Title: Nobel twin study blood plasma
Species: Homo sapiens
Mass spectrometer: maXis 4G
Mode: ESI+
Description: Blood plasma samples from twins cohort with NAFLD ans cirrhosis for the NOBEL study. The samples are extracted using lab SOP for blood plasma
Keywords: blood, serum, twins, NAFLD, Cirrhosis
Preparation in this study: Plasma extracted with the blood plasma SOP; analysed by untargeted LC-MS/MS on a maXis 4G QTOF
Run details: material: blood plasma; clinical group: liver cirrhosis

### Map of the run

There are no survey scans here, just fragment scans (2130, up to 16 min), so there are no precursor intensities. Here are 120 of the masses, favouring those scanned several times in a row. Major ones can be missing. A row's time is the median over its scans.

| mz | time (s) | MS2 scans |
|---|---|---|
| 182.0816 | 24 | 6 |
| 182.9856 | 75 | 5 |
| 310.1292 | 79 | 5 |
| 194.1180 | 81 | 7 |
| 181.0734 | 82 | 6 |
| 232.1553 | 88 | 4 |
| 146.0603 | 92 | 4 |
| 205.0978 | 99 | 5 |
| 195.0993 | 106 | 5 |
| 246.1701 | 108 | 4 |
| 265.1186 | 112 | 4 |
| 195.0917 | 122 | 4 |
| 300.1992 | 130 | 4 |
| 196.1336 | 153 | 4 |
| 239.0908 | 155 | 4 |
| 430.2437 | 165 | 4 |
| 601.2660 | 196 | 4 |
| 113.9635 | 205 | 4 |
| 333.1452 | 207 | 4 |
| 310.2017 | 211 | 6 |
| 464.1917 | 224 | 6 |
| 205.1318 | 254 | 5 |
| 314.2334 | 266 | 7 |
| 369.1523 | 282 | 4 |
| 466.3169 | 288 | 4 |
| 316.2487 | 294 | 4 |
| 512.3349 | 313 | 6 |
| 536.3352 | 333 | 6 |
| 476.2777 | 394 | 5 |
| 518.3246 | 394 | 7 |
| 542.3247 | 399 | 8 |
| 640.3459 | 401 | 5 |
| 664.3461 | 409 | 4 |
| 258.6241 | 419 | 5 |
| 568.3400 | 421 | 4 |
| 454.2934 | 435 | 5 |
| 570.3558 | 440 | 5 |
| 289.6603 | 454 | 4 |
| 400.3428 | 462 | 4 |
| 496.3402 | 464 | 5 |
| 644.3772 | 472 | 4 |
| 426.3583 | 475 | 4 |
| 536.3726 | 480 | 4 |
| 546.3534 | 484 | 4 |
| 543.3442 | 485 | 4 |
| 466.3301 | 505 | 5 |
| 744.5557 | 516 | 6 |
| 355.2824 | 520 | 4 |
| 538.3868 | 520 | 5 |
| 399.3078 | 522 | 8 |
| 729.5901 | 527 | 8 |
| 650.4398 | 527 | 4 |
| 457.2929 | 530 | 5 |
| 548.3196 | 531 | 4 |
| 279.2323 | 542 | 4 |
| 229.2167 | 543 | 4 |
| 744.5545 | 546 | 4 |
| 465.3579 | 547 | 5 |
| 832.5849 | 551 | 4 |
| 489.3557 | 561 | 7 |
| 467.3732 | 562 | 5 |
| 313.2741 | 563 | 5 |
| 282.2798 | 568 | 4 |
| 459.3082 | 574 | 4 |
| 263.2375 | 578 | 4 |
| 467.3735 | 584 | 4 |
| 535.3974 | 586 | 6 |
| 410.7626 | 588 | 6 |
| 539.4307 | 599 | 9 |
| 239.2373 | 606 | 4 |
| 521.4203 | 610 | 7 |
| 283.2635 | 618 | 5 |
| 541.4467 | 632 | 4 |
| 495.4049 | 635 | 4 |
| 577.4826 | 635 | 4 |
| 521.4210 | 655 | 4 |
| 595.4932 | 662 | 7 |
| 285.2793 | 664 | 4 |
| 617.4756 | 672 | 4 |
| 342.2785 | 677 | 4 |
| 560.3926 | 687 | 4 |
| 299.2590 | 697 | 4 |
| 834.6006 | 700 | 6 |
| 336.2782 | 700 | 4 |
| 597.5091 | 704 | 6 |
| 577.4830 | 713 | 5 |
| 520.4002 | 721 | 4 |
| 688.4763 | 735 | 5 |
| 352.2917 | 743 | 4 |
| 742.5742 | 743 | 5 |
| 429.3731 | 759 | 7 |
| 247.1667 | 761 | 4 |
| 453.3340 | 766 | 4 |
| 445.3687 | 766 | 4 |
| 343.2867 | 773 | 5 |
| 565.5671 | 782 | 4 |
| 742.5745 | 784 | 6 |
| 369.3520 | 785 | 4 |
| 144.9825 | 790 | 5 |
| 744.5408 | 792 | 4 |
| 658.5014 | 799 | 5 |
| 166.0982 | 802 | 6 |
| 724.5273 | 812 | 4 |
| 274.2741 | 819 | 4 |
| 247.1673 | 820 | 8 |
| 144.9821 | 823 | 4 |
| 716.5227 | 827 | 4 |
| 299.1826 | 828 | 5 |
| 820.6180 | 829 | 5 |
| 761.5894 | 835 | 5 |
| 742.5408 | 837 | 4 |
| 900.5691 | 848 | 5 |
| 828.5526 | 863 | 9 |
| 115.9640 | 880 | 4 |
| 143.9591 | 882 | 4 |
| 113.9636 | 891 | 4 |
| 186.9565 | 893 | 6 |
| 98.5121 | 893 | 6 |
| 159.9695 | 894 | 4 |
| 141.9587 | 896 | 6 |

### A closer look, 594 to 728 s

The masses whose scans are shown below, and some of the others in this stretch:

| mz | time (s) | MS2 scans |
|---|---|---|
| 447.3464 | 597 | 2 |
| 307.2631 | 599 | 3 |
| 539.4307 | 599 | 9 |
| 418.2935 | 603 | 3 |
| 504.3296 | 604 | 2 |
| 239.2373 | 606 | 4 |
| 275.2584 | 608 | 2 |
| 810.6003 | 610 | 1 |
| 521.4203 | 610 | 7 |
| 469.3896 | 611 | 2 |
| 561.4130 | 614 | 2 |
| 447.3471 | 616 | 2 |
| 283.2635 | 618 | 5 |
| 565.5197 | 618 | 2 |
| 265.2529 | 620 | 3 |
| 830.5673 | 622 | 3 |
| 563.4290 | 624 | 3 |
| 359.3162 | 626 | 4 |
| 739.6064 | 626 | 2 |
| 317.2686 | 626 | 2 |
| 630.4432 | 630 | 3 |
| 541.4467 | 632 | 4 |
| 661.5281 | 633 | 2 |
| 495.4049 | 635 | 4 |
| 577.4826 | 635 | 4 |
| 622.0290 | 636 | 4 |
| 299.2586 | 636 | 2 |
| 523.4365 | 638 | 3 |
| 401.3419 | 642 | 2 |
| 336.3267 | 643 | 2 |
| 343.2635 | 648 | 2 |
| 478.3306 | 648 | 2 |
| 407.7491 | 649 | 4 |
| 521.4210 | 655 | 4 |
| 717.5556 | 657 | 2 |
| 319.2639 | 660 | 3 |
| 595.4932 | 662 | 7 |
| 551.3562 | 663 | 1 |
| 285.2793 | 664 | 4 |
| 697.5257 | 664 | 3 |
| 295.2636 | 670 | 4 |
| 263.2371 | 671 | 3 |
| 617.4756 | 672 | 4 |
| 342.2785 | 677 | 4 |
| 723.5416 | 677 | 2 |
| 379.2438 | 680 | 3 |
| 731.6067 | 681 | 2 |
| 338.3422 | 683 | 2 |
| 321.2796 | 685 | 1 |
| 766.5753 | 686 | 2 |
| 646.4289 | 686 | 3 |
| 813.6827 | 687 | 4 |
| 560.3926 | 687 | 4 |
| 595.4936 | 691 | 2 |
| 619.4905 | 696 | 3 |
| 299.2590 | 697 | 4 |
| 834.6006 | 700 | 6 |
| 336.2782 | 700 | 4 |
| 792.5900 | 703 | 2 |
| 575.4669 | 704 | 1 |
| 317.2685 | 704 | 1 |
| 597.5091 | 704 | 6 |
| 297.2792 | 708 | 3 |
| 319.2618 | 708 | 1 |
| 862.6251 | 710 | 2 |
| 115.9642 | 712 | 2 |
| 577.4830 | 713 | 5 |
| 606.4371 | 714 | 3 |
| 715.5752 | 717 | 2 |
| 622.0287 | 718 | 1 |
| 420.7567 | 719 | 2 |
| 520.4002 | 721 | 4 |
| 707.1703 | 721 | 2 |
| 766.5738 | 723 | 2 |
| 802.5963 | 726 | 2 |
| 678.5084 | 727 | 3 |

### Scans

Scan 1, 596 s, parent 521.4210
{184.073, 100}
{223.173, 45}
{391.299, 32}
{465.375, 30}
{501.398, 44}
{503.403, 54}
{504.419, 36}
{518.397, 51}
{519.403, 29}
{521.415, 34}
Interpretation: No confident match or formula.

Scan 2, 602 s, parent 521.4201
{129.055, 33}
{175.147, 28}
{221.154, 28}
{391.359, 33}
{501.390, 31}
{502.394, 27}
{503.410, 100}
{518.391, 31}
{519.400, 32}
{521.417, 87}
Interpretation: Best ion formula, uncertain: C32H57O5+.

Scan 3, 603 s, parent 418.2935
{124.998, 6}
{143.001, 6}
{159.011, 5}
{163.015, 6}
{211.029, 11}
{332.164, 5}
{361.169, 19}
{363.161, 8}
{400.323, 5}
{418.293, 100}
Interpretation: No confident match or formula.

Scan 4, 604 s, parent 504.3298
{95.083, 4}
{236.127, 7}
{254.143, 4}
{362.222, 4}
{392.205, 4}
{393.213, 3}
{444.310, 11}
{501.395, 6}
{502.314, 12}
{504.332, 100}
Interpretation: Best ion formula, uncertain: C27H47NNaO6+.

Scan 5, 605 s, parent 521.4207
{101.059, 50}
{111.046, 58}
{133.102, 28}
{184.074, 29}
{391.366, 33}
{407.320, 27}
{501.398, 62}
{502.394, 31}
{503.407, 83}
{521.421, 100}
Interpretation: Fragments with one fitting formula: 133.102 C10H13+.

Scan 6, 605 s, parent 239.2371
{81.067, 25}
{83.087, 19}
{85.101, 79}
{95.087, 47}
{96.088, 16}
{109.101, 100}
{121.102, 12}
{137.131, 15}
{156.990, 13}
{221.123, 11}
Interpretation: Ion C16H31O+, likely [M+H-H2O]+ of C16H32O2; structure open. (p = 0.85). Class: Fatty Acyls. A better scan would help confirm this.
Possible structures for C16H32O2 [M+H-H2O]+ (probability): Palmitic acid, CCCCCCCCCCCCCCCC(=O)O: 0.42 | 2,3-dimethyltetradecanoic acid, CCCCCCCCCCCC(C)C(C)C(=O)O: 0.03 | not listed: 0.55
Fragment ions: 109.101: C8H13+ (loss of C8H18O) | 85.101: C6H13+ (loss of C10H18O)

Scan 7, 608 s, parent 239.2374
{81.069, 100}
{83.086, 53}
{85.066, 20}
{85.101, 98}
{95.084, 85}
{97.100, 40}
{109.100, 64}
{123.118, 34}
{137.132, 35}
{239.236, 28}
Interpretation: Ion C16H31O+, likely [M+H-H2O]+ of C16H32O2; structure open. (p = 0.85). Class: Fatty Acyls. A better scan would help confirm this.
Possible structures for C16H32O2 [M+H-H2O]+ (probability): Palmitic acid, CCCCCCCCCCCCCCCC(=O)O: 0.42 | 2,3-dimethyltetradecanoic acid, CCCCCCCCCCCC(C)C(C)C(=O)O: 0.03 | not listed: 0.55
Fragment ions: 239.236: C16H31O+ precursor | 137.132: C10H17+ (loss of C6H14O) | 97.100: C7H13+ (loss of C9H18O) | 85.101: C6H13+ (loss of C10H18O) | 85.066: C5H9O+ (loss of C11H22) | 83.086: C6H11+ (loss of C10H20O) | 81.069: C6H9+ (loss of C10H22O)

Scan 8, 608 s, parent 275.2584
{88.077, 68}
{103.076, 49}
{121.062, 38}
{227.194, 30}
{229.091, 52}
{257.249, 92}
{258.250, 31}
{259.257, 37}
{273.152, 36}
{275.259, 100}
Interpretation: Best ion formula, uncertain: C16H35O3+. A better scan would help confirm this.

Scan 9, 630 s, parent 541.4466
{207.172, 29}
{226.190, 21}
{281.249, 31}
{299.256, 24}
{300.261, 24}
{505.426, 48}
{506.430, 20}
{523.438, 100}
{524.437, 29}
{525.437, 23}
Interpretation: Best ion formula, uncertain: C32H61O6+.

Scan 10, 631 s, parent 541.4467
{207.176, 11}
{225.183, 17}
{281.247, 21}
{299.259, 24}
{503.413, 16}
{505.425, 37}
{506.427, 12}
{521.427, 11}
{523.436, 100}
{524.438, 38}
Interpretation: Best ion formula, uncertain: C32H61O6+. A better scan would help confirm this. (p = 0.89).
Fragment ions: 523.436: C32H59O5+ (loss of H2O) | 505.425: C32H57O4+ (loss of 2 H2O) | 299.259: C18H35O3+ | 281.247: C18H33O2+

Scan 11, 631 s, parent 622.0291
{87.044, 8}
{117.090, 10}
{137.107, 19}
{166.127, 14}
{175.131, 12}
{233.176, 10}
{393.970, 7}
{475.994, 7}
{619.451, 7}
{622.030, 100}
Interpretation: Fragments with one fitting formula: 137.107 C8H13N2+, 87.044 C4H7O2+.

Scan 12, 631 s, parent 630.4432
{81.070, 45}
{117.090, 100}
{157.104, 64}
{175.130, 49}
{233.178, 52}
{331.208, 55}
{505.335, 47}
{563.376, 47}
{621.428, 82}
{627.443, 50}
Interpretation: Fragments with one fitting formula: 81.070 C6H9+.

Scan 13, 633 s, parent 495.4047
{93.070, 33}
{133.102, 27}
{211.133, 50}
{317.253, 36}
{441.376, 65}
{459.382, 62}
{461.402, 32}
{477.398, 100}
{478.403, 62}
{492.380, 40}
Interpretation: Best ion formula, uncertain: C30H55O5+.

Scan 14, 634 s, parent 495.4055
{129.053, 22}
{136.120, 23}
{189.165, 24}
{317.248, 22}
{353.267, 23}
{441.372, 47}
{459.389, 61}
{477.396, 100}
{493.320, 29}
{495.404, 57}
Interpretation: Best ion formula, uncertain: C30H55O5+.

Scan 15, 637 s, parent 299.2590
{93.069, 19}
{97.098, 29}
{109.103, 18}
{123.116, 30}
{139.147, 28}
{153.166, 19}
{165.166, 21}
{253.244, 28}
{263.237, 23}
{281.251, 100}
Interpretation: Precursor loses 2 H2O to 263.237. Fragments with one fitting formula: 123.116 C9H15+, 93.069 C7H9+.

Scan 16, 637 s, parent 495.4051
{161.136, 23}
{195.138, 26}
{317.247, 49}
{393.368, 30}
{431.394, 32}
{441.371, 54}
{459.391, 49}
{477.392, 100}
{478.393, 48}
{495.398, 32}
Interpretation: Best ion formula, uncertain: C30H55O5+. Some main peaks are unassigned, so the spectrum may be mixed.

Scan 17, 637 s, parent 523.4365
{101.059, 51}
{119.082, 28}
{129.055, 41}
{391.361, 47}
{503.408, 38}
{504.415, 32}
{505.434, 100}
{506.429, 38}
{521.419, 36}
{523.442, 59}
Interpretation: Fragments with one fitting formula: 129.055 C6H9O3+, 119.082 C4H11N2O2+.

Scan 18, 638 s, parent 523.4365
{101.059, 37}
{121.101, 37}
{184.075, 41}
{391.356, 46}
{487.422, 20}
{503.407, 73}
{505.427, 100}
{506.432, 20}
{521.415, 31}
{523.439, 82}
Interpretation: Precursor loses H2O to 505.427. Fragments with one fitting formula: 121.101 C9H13+.

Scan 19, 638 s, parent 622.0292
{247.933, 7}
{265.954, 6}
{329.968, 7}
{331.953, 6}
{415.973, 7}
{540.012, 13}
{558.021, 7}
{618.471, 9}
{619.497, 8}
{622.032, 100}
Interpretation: Unknown.

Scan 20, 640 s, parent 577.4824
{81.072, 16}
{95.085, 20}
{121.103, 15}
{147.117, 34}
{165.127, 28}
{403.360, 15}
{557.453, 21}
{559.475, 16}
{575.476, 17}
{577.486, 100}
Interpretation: Best ion formula, uncertain: C36H65O5+.

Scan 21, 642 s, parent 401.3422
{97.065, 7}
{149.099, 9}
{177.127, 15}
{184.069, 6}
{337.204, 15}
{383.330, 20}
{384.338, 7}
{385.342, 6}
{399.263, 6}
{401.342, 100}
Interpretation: Composition C27H45O2+; not identified further.

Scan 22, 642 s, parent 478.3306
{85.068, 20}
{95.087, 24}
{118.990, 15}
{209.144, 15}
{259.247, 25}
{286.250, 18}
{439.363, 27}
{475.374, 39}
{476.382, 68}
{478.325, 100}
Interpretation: No annotation.

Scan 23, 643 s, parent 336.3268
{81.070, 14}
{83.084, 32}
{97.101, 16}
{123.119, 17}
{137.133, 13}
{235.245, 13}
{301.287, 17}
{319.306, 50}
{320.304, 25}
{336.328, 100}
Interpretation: Best ion formula, uncertain: C22H42NO+.

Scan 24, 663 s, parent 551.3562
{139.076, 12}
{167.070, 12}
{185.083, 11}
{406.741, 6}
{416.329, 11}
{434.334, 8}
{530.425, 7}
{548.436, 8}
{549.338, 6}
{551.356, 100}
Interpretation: Not annotated.

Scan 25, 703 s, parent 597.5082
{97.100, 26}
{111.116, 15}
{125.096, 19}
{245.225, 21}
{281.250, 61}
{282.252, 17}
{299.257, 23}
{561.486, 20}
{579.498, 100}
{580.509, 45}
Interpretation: Composition C36H69O6+; not identified further. A better scan would help confirm this. (p = 0.95).
Fragment ions: 579.498: C36H67O5+ (loss of H2O) | 561.486: C36H65O4+ (loss of 2 H2O) | 299.257: C18H35O3+ | 125.096: C8H13O+ | 111.116: C8H15+

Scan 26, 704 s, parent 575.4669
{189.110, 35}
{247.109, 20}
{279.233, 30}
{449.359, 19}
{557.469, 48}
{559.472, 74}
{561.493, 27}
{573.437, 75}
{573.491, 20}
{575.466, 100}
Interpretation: Best ion formula, uncertain: C36H63O5+. A better scan would help confirm this. Some main peaks are unassigned, so the spectrum may be mixed.

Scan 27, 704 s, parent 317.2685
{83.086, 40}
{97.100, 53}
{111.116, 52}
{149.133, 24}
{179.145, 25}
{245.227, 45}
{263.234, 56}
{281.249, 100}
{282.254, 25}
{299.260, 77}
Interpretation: Composition C18H37O4+; not identified further. A better scan would help confirm this.

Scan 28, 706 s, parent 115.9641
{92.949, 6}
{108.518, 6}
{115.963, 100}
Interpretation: Likely inorganic or metal-containing ion. A better scan would help confirm this. (p = 0.76)

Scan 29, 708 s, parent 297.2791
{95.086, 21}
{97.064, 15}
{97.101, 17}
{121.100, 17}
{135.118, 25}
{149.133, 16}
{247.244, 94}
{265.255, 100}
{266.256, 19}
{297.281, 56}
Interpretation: Fragments with one fitting formula: 97.101 C7H13+, 95.086 C7H11+.

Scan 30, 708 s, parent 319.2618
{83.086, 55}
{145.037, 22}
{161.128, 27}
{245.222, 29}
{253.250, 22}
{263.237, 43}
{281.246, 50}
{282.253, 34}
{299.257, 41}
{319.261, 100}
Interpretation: Composition C19H36NaO2+; not identified further. Another ion of the same compound would help confirm this.

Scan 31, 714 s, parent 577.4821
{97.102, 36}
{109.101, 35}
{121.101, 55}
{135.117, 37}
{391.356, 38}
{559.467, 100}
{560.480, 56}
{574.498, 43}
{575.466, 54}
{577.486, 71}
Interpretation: Best ion formula, uncertain: C36H65O5+.

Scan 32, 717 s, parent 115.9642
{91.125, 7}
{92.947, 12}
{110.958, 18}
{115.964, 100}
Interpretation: Likely inorganic or metal-containing ion. A better scan would help confirm this. (p = 0.78)

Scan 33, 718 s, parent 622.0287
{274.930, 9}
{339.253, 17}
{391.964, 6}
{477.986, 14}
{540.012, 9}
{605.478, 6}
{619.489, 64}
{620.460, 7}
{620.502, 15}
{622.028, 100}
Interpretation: No confident match or formula.

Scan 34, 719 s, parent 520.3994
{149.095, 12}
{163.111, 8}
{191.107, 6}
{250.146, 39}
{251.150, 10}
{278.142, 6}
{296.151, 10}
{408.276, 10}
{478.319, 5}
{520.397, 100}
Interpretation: Unknown.

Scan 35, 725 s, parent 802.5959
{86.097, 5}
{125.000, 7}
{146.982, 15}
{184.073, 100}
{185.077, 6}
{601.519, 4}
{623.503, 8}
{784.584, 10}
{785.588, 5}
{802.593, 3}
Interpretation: Ion C44H85NO9P+, likely [M+H]+ of C44H84NO9P; structure open. (p = 0.90). Class: Glycerophospholipids.
Fragment ions: 802.593: C44H85NO9P+ precursor | 784.584: C44H83NO8P+ (loss of H2O) | 184.073: C5H15NO4P+ | 125.000: C2H6O4P+ | 86.097: C5H12N+

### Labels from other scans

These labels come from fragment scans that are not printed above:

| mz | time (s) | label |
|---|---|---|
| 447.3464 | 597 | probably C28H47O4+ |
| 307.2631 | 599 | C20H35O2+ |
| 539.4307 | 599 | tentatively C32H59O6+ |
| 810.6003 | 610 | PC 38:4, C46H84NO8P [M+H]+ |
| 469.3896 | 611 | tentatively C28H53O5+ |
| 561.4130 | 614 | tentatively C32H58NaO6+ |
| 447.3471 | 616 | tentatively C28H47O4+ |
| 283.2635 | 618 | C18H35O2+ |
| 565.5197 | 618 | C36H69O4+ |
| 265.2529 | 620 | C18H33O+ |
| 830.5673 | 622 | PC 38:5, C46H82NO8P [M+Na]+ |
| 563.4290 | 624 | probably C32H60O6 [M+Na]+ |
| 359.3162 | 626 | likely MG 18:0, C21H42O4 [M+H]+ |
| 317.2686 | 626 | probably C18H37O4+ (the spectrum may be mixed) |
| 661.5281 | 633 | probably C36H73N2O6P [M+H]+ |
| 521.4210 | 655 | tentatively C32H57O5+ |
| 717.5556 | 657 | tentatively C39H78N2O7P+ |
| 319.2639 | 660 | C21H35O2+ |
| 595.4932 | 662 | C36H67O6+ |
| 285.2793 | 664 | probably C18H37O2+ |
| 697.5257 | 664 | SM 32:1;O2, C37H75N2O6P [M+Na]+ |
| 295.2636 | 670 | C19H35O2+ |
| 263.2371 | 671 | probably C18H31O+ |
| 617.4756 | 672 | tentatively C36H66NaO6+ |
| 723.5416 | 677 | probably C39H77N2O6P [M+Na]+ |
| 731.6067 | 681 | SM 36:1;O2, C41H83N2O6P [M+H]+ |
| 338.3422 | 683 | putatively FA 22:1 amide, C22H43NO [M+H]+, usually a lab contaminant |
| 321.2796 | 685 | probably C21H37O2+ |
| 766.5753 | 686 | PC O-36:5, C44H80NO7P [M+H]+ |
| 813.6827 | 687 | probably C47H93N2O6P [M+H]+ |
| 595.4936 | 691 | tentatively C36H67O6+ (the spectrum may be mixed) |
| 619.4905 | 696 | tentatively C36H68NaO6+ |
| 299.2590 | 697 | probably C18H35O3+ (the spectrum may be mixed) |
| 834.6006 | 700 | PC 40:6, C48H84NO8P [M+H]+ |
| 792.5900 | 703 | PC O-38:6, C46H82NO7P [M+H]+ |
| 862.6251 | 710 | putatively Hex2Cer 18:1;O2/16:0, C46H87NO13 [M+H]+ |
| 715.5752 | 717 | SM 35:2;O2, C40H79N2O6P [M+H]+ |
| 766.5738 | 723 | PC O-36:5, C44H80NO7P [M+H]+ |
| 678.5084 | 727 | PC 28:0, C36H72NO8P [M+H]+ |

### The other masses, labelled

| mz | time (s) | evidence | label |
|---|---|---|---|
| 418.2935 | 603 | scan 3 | unassigned |
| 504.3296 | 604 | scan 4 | tentatively C27H47NNaO6+ |
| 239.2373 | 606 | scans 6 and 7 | probably C16H32O2 [M+H-H2O]+ |
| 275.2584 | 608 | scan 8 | tentatively C16H35O3+ |
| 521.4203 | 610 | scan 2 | tentatively C32H57O5+ |
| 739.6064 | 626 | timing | probably [2M+Na]+ of the molecule that gives 359.3162 (likely MG 18:0) |
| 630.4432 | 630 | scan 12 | unassigned |
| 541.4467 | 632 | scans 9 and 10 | tentatively C32H61O6+ |
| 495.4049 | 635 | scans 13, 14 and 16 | tentatively C30H55O5+ |
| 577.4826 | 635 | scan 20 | tentatively C36H65O5+ |
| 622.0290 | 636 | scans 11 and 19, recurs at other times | unassigned (perhaps background, or a peak's tail) |
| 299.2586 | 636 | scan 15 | unassigned |
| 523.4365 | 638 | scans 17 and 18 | unassigned |
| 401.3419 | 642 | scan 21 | probably C27H45O2+ |
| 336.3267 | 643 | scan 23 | tentatively C22H42NO+ |
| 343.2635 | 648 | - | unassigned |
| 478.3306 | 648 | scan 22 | unassigned |
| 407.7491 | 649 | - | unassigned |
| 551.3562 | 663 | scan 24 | unassigned |
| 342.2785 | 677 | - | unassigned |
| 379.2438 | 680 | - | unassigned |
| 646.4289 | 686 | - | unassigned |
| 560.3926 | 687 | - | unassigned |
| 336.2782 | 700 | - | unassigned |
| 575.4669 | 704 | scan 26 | tentatively C36H63O5+ (the spectrum may be mixed) |
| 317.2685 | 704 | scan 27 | probably C18H37O4+ |
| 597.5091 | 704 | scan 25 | probably C36H69O6+ |
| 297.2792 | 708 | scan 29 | unassigned |
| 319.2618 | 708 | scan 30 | probably C19H36NaO2+ |
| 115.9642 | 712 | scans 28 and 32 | probably an inorganic or metal-containing ion |
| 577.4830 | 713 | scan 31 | tentatively C36H65O5+ |
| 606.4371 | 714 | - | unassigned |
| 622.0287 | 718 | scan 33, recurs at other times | unassigned (perhaps background, or a peak's tail) |
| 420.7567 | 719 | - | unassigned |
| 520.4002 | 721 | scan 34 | unassigned |
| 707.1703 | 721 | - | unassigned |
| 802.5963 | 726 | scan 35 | probably C44H84NO9P [M+H]+ |

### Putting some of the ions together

- At 626 s, 2 masses probably come from one molecule, likely MG 18:0 (C21H42O4): 359.3162 [M+H]+ and 739.6064 [2M+Na]+.